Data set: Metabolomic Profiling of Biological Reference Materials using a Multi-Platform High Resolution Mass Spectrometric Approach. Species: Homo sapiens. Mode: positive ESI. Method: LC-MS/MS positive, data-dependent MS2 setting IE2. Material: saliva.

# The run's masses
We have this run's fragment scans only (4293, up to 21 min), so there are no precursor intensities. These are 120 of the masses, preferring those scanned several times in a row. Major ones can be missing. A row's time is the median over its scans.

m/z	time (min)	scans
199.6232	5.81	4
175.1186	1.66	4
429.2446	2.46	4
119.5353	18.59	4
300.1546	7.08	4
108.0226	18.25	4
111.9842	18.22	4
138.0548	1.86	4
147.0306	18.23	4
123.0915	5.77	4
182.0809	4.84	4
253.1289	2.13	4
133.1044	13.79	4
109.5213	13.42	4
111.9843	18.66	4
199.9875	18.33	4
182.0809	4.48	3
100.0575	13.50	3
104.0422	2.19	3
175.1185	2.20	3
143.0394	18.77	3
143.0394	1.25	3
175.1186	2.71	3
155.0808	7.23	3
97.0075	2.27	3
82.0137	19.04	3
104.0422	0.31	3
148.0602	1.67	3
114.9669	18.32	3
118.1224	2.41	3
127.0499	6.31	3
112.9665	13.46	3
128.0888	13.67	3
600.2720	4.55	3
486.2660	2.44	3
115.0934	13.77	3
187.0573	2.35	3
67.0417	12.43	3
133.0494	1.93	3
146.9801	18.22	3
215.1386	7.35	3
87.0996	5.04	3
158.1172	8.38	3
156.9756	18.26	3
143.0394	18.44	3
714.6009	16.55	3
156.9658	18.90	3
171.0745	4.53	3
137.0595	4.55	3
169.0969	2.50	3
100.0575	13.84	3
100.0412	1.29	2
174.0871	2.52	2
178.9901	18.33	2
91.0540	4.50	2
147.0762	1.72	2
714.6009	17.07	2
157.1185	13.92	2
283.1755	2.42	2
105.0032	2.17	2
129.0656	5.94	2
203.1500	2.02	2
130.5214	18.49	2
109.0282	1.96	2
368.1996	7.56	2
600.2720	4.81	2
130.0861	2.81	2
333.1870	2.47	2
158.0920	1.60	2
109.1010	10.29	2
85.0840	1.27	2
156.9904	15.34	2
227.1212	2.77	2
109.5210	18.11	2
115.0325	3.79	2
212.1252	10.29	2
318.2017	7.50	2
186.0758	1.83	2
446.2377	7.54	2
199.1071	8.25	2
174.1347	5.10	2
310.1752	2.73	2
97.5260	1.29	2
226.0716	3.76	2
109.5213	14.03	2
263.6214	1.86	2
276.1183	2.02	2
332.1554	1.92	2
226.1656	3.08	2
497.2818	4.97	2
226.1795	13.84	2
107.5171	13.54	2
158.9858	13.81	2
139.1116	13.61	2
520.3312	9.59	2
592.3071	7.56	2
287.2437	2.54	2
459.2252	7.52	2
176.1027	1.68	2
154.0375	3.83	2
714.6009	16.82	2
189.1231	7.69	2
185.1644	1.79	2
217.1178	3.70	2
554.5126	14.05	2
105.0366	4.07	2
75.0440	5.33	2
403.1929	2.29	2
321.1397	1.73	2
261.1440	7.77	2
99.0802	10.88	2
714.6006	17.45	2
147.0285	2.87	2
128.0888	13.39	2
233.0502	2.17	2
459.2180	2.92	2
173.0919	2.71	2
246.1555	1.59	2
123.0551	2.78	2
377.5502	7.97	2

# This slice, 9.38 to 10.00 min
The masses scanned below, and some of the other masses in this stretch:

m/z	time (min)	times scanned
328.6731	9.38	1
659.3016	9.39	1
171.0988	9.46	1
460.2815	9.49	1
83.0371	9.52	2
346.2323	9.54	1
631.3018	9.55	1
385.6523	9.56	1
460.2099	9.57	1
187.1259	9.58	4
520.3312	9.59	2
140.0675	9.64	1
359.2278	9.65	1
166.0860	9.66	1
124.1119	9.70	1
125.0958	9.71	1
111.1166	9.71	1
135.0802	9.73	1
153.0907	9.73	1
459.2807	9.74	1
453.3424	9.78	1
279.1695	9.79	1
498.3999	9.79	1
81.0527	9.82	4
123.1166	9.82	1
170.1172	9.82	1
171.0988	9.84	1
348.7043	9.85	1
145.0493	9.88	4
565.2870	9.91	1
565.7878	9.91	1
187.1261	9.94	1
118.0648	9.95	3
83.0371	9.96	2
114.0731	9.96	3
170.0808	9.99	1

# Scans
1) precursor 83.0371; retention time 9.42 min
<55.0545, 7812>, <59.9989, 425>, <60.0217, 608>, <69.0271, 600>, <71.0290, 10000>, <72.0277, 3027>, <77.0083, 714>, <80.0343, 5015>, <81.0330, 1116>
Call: Unknown.

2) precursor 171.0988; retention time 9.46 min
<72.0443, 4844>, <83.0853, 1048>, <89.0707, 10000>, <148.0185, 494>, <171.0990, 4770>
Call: Not annotated.

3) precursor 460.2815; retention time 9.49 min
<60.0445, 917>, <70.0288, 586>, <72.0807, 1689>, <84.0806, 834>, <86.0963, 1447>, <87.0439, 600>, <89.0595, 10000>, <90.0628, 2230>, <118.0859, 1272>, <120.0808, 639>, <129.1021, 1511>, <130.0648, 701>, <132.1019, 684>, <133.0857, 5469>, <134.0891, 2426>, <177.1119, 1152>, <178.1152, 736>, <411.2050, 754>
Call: By mass alone: 133.0857 C6H13O3+, 132.1019 C6H14NO2+, 130.0648 C9H8N+, 129.1021 C6H13N2O+, 120.0808 C8H10N+, 118.0859 C5H12NO2+, 89.0595 C4H9O2+, 87.0439 C4H7O2+, 86.0963 C5H12N+, 84.0806 C5H10N+, 72.0807 C4H10N+, 70.0288 C3H4NO+, 60.0445 C2H6NO+. Commonly read as 133.0857 (polyethylene glycol unit), 89.0595 (polyethylene glycol unit), though other structures fit.

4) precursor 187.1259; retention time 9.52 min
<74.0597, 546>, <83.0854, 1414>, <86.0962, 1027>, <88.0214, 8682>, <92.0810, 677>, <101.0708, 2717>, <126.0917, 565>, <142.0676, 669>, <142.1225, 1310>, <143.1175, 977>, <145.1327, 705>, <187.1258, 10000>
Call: Tentatively 3-cyclohexyl-1,1-dimethylthiourea, CN(C)C(=S)NC1CCCCC1 or a related isomer (C9H18N2S, [M+H]+).
Annotated peaks:
83.0854 = C6H11+
86.0962 = C5H12N+
88.0214 = C3H6NS+ (loss of C6H13N)
142.0676 = C7H12NS+ (loss of C2H7N)
187.1258 = precursor
Possible structures for C9H18N2S [M+H]+ (probability):
3-cyclohexyl-1,1-dimethylthiourea, CN(C)C(=S)NC1CCCCC1 37%
not listed 63%

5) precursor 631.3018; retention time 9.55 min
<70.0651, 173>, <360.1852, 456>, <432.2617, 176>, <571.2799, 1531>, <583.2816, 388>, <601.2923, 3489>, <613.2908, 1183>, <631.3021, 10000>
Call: Ion formula probably C37H39N6O4+.
Annotated peaks:
70.0651 = C4H8N+
571.2799 = C35H35N6O2+ (loss of C2H4O2)
583.2816 = C36H35N6O2+ (loss of CH4O2)
601.2923 = C36H37N6O3+ (loss of CH2O)
613.2908 = C37H37N6O3+ (loss of H2O)
631.3021 = precursor
Possible structures for C37H38N6O4 [M+H]+ (probability):
CN1CCN(C(=O)c2ccc(Nc3cc(-c4cccc(-n5ccc6cc(C7(C)CC7)ccc6c5=O)c4CO)cn(C)c3=O)nc2)CC1 36%
not listed 64%

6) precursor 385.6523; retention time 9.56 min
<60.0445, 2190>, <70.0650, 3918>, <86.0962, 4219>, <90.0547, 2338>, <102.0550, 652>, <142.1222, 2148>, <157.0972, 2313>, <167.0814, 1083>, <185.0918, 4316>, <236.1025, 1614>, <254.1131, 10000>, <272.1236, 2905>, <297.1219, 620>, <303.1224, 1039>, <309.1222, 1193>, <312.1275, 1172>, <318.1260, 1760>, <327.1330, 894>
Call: By mass alone: 167.0814 C8H11N2O2+, 157.0972 C7H13N2O2+, 142.1222 C8H16NO+, 102.0550 C4H8NO2+, 90.0547 C3H8NO2+, 86.0962 C5H12N+, 70.0650 C4H8N+, 60.0445 C2H6NO+. Commonly read as 86.0962 (leucine or isoleucine immonium), 70.0650 (proline immonium), though other structures fit.

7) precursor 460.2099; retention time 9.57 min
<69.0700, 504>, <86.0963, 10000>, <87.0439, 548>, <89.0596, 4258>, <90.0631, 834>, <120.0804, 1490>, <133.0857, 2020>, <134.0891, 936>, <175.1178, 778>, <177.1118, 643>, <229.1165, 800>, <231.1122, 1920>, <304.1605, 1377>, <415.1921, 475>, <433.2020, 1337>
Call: By mass alone: 133.0857 C6H13O3+, 120.0804 C8H10N+, 89.0596 C4H9O2+, 87.0439 C4H7O2+, 86.0963 C5H12N+, 69.0700 C5H9+. Commonly read as 133.0857 (polyethylene glycol unit), 89.0596 (polyethylene glycol unit), 86.0963 (leucine or isoleucine immonium), though other structures fit.

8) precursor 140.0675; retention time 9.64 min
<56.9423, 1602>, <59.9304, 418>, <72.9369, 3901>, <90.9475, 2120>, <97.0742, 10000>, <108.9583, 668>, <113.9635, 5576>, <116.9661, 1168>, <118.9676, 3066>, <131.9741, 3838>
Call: Ion formula probably C5H11NNaO2+. This ion alone may not settle the call. Much of the strong signal is not assigned to this ion.

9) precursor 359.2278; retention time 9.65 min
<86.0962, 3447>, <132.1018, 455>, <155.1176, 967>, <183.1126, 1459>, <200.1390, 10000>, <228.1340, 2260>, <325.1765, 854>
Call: Tentatively Asn-Leu-Ile, CCC(C)C(NC(=O)C(CC(C)C)NC(=O)C(N)CC(N)=O)C(=O)O or a related isomer (C16H30N4O5, [M+H]+). Class: Polypeptides.
Annotated peaks:
86.0962 = C5H12N+
132.1018 = C6H14NO2+
155.1176 = C8H15N2O+
183.1126 = C9H15N2O2+
200.1390 = C9H18N3O2+
228.1340 = C10H18N3O3+

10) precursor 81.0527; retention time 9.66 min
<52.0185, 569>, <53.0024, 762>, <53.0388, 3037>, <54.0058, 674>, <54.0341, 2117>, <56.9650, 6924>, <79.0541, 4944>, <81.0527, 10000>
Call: No confident match or formula.

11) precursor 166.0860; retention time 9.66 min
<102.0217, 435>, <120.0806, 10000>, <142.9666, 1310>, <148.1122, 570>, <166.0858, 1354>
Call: Ion C9H12NO2+, likely [M+H]+ of C9H11NO2; structure open.
Annotated peaks:
120.0806 = C8H10N+ (loss of CH2O2)
166.0858 = precursor
Possible structures for C9H11NO2 [M+H]+ (probability):
Phenylalanine, NC(Cc1ccccc1)C(=O)O 41%
not listed 59%

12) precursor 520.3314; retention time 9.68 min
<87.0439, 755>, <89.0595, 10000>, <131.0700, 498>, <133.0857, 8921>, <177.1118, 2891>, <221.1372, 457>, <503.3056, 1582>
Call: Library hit: undecaethylene glycol; C22H46O12; [M+NH4]+; OCCOCCOCCOCCOCCOCCOCCOCCOCCOCCOCCO.
Annotated peaks:
87.0439 = C4H7O2+
89.0595 = C4H9O2+
131.0700 = C6H11O3+
133.0857 = C6H13O3+
177.1118 = C8H17O4+
221.1372 = C10H21O5+
503.3056 = C22H47O12+ (loss of NH3)

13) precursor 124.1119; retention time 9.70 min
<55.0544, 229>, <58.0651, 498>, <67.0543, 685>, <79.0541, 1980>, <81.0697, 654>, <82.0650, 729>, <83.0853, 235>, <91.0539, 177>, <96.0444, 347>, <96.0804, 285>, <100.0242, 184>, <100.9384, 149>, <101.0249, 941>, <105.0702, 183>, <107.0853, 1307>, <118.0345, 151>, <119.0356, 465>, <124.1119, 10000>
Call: Ion formula C8H14N+; adduct and structure open.
Annotated peaks:
55.0544 = C4H7+ (loss of C4H7N)
58.0651 = C3H8N+ (loss of C5H6)
67.0543 = C5H7+ (loss of C3H7N)
79.0541 = C6H7+ (loss of C2H7N)
81.0697 = C6H9+ (loss of C2H5N)
82.0650 = C5H8N+ (loss of C3H6)
83.0853 = C6H11+ (loss of C2H3N)
96.0804 = C6H10N+ (loss of C2H4)
107.0853 = C8H11+ (loss of NH3)
124.1119 = precursor

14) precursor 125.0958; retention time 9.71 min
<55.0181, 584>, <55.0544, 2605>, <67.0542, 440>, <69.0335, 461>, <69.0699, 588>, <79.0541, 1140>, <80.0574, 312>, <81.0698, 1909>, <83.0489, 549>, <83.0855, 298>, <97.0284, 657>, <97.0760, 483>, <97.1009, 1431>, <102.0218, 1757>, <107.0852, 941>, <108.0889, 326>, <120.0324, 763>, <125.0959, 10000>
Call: Ion formula C8H13O+; adduct and structure open.
Annotated peaks:
55.0181 = C3H3O+ (loss of C5H10)
55.0544 = C4H7+ (loss of C4H6O)
67.0542 = C5H7+ (loss of C3H6O)
69.0335 = C4H5O+ (loss of C4H8)
69.0699 = C5H9+ (loss of C3H4O)
79.0541 = C6H7+ (loss of C2H6O)
81.0698 = C6H9+ (loss of C2H4O)
83.0489 = C5H7O+ (loss of C3H6)
83.0855 = C6H11+ (loss of C2H2O)
97.1009 = C7H13+ (loss of CO)
107.0852 = C8H11+ (loss of H2O)
125.0959 = precursor

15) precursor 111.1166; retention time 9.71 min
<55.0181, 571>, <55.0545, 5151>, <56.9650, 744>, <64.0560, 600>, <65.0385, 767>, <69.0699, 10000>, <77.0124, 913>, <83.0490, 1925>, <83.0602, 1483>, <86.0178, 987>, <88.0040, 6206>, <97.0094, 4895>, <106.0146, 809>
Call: Ion formula C8H15+; adduct and structure open.
Annotated peaks:
55.0545 = C4H7+ (loss of C4H8)
69.0699 = C5H9+ (loss of C3H6)

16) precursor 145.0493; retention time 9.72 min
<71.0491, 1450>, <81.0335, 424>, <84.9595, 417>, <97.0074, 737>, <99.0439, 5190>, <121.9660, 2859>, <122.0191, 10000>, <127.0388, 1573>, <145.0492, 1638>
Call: Ion formula C6H9O4+; adduct and structure open. Much of the strong signal is not assigned to this ion.

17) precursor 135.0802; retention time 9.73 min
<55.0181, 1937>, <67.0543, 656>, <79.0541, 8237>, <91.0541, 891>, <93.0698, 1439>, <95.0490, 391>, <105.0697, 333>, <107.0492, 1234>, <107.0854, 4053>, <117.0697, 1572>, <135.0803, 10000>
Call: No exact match. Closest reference: 4-Phenyl-3-buten-2-one, CC(=O)C=Cc1ccccc1 ([M+H]+ 147.0804), shifted by -12.0000 (-C). Formula C9H10O, [M+H]+. The scaffold is a hypothesis.
Annotated peaks:
55.0181 = C3H3O+ (loss of C6H8)
67.0543 = C5H7+ (loss of C4H4O)
79.0541 = C6H7+ (loss of C3H4O)
91.0541 = C7H7+ (loss of C2H4O)
93.0698 = C7H9+ (loss of C2H2O)
95.0490 = C6H7O+ (loss of C3H4)
105.0697 = C8H9+ (loss of CH2O)
107.0492 = C7H7O+ (loss of C2H4)
107.0854 = C8H11+ (loss of CO)
117.0697 = C9H9+ (loss of H2O)
135.0803 = precursor

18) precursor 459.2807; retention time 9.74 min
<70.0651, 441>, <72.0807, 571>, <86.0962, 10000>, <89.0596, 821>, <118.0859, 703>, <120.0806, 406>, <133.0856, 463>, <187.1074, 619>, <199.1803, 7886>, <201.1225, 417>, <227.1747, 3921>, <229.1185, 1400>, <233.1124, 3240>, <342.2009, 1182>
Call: Ion C21H39N4O7+, likely [M+H]+ of C21H38N4O7; structure open.
Annotated peaks:
70.0651 = C4H8N+
72.0807 = C4H10N+
86.0962 = C5H12N+
89.0596 = C4H9O2+
118.0859 = C5H12NO2+
120.0806 = C8H10N+
133.0856 = C6H13O3+
187.1074 = C8H15N2O3+
199.1803 = C11H23N2O+
201.1225 = C9H17N2O3+
227.1747 = C12H23N2O2+
229.1185 = C10H17N2O4+
233.1124 = C9H17N2O5+
342.2009 = C16H28N3O5+

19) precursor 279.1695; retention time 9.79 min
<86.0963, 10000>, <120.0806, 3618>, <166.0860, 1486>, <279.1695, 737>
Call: [M+H]+ of C15H22N2O3; probably H-Leu-Phe-OH, CC(C)CC(N)C(=O)NC(Cc1ccccc1)C(=O)O or a near isomer. Class: Carboxylic acids and derivatives.
Annotated peaks:
86.0963 = C5H12N+
120.0806 = C8H10N+
166.0860 = C9H12NO2+
279.1695 = precursor
Possible structures for C15H22N2O3 [M+H]+ (probability):
H-Leu-Phe-OH, CC(C)CC(N)C(=O)NC(Cc1ccccc1)C(=O)O 42%
H-Ile-Phe, CCC(C)C(N)C(=O)NC(Cc1ccccc1)C(=O)O 6%
not listed 52%

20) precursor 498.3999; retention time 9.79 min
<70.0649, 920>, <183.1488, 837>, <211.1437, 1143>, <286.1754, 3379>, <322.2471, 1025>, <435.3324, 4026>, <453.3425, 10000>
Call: Ion formula probably C25H56NO8+. The call may need more than this one scan.
Annotated peaks:
435.3324 = C23H47O7+
453.3425 = C23H49O8+ (loss of C2H7N)

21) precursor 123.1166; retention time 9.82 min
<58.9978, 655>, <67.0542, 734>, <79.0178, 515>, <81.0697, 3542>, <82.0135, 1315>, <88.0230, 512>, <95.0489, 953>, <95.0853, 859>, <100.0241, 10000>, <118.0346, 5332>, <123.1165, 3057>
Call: Ion formula probably C9H15+. Much of the strong signal is not assigned to this ion.

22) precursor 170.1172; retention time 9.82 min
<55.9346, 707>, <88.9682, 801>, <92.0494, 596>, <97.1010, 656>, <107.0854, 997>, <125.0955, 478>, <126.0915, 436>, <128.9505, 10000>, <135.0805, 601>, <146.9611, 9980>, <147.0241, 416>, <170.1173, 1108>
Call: Ion formula C9H16NO2+; adduct and structure open. Much of the strong signal is not assigned to this ion.

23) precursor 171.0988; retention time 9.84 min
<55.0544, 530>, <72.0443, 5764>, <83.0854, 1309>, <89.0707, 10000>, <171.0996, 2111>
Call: No confident match or formula.

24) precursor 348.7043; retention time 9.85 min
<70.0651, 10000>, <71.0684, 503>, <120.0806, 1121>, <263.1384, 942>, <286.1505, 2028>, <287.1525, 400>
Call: By mass alone: 120.0806 C8H10N+, 70.0651 C4H8N+. Commonly read as 70.0651 (proline immonium), though other structures fit.

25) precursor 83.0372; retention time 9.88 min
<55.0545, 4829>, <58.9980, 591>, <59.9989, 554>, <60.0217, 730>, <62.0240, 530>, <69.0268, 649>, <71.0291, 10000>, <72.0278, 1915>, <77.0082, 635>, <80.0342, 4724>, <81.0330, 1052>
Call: Unknown.

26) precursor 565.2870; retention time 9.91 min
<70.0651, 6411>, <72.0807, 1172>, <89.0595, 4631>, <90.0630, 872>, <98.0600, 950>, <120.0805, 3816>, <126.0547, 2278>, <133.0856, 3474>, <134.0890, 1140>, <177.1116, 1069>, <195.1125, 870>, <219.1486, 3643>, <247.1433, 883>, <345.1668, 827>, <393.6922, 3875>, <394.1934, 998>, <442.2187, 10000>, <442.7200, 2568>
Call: By mass alone: 133.0856 C6H13O3+, 126.0547 C6H8NO2+, 120.0805 C8H10N+, 98.0600 C5H8NO+, 89.0595 C4H9O2+, 72.0807 C4H10N+, 70.0651 C4H8N+. Commonly read as 133.0856 (polyethylene glycol unit), 120.0805 (phenylalanine immonium), 89.0595 (polyethylene glycol unit), though other structures fit.

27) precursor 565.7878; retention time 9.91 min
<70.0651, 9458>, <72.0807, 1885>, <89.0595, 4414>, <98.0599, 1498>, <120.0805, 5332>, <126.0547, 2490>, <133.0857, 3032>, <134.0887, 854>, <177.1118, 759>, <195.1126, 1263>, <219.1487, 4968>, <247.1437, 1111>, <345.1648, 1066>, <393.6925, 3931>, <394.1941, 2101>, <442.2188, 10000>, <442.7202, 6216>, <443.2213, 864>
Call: By mass alone: 133.0857 C6H13O3+, 126.0547 C6H8NO2+, 120.0805 C8H10N+, 98.0599 C5H8NO+, 89.0595 C4H9O2+, 72.0807 C4H10N+, 70.0651 C4H8N+. Commonly read as 133.0857 (polyethylene glycol unit), 120.0805 (phenylalanine immonium), 89.0595 (polyethylene glycol unit), though other structures fit.

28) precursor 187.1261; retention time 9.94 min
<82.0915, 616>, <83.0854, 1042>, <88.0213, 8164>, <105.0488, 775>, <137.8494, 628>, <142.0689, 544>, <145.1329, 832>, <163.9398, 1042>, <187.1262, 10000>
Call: Likely 3-cyclohexyl-1,1-dimethylthiourea, CN(C)C(=S)NC1CCCCC1 (C9H18N2S, [M+H]+).
Annotated peaks:
83.0854 = C6H11+
88.0213 = C3H6NS+ (loss of C6H13N)
105.0488 = C3H9N2S+ (loss of C6H10)
142.0689 = C7H12NS+ (loss of C2H7N)
187.1262 = precursor
Possible structures for C9H18N2S [M+H]+ (probability):
3-cyclohexyl-1,1-dimethylthiourea, CN(C)C(=S)NC1CCCCC1 73%
not listed 27%

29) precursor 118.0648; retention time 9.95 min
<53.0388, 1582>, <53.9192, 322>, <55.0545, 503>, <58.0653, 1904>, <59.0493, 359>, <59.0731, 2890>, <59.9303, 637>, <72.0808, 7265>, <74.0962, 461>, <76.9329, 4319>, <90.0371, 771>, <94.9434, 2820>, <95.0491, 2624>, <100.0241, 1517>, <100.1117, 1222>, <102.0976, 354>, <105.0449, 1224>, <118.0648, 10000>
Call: Ion formula C8H8N+; adduct and structure open.

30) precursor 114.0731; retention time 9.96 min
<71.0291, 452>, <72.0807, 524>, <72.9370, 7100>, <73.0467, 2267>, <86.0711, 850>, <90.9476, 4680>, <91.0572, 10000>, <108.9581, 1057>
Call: Not annotated.

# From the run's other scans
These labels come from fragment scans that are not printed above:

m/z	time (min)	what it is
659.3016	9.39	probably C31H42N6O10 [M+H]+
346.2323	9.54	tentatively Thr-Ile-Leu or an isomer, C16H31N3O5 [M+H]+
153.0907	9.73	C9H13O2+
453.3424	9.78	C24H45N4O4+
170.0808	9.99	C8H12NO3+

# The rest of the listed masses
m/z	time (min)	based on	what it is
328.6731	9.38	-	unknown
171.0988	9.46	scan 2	unknown
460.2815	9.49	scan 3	unknown
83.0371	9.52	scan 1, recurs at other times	unknown (perhaps background, or a peak's tail)
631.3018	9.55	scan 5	tentatively C37H39N6O4+
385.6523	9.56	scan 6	unknown
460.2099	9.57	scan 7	unknown
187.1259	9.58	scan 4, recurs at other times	tentatively 3-cyclohexyl-1,1-dimethylthiourea or an isomer, C9H18N2S [M+H]+ (perhaps background, or a peak's tail)
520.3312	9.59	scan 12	putatively undecaethylene glycol, C22H46O12 [M+NH4]+, usually a lab contaminant
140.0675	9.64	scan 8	tentatively C5H11NNaO2+ (the spectrum may be mixed)
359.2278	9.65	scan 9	tentatively Asn-Leu-Ile or an isomer, C16H30N4O5 [M+H]+
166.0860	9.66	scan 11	probably C9H11NO2 [M+H]+
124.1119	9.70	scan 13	C8H14N+
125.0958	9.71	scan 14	C8H13O+
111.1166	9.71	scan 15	C8H15+
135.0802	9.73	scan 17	probably C9H10O [M+H]+
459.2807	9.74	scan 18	probably C21H38N4O7 [M+H]+
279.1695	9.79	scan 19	likely H-Leu-Phe-OH or an isomer, C15H22N2O3 [M+H]+
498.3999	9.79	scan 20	tentatively C25H56NO8+
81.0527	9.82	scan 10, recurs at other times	unknown (perhaps background, or a peak's tail)
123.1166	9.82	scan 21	tentatively C9H15+ (the spectrum may be mixed)
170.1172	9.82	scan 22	probably C9H16NO2+ (the spectrum may be mixed)
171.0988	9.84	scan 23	unknown
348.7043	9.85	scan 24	unknown
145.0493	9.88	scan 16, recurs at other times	probably C6H9O4+ (the spectrum may be mixed) (perhaps background, or a peak's tail)
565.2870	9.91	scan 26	unknown
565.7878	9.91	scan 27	unknown
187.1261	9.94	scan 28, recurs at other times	likely 3-cyclohexyl-1,1-dimethylthiourea, C9H18N2S [M+H]+ (perhaps background, or a peak's tail)
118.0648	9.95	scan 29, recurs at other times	probably C8H8N+ (perhaps background, or a peak's tail)
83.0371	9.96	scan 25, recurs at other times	unknown (perhaps background, or a peak's tail)
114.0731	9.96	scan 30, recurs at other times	unknown (perhaps background, or a peak's tail)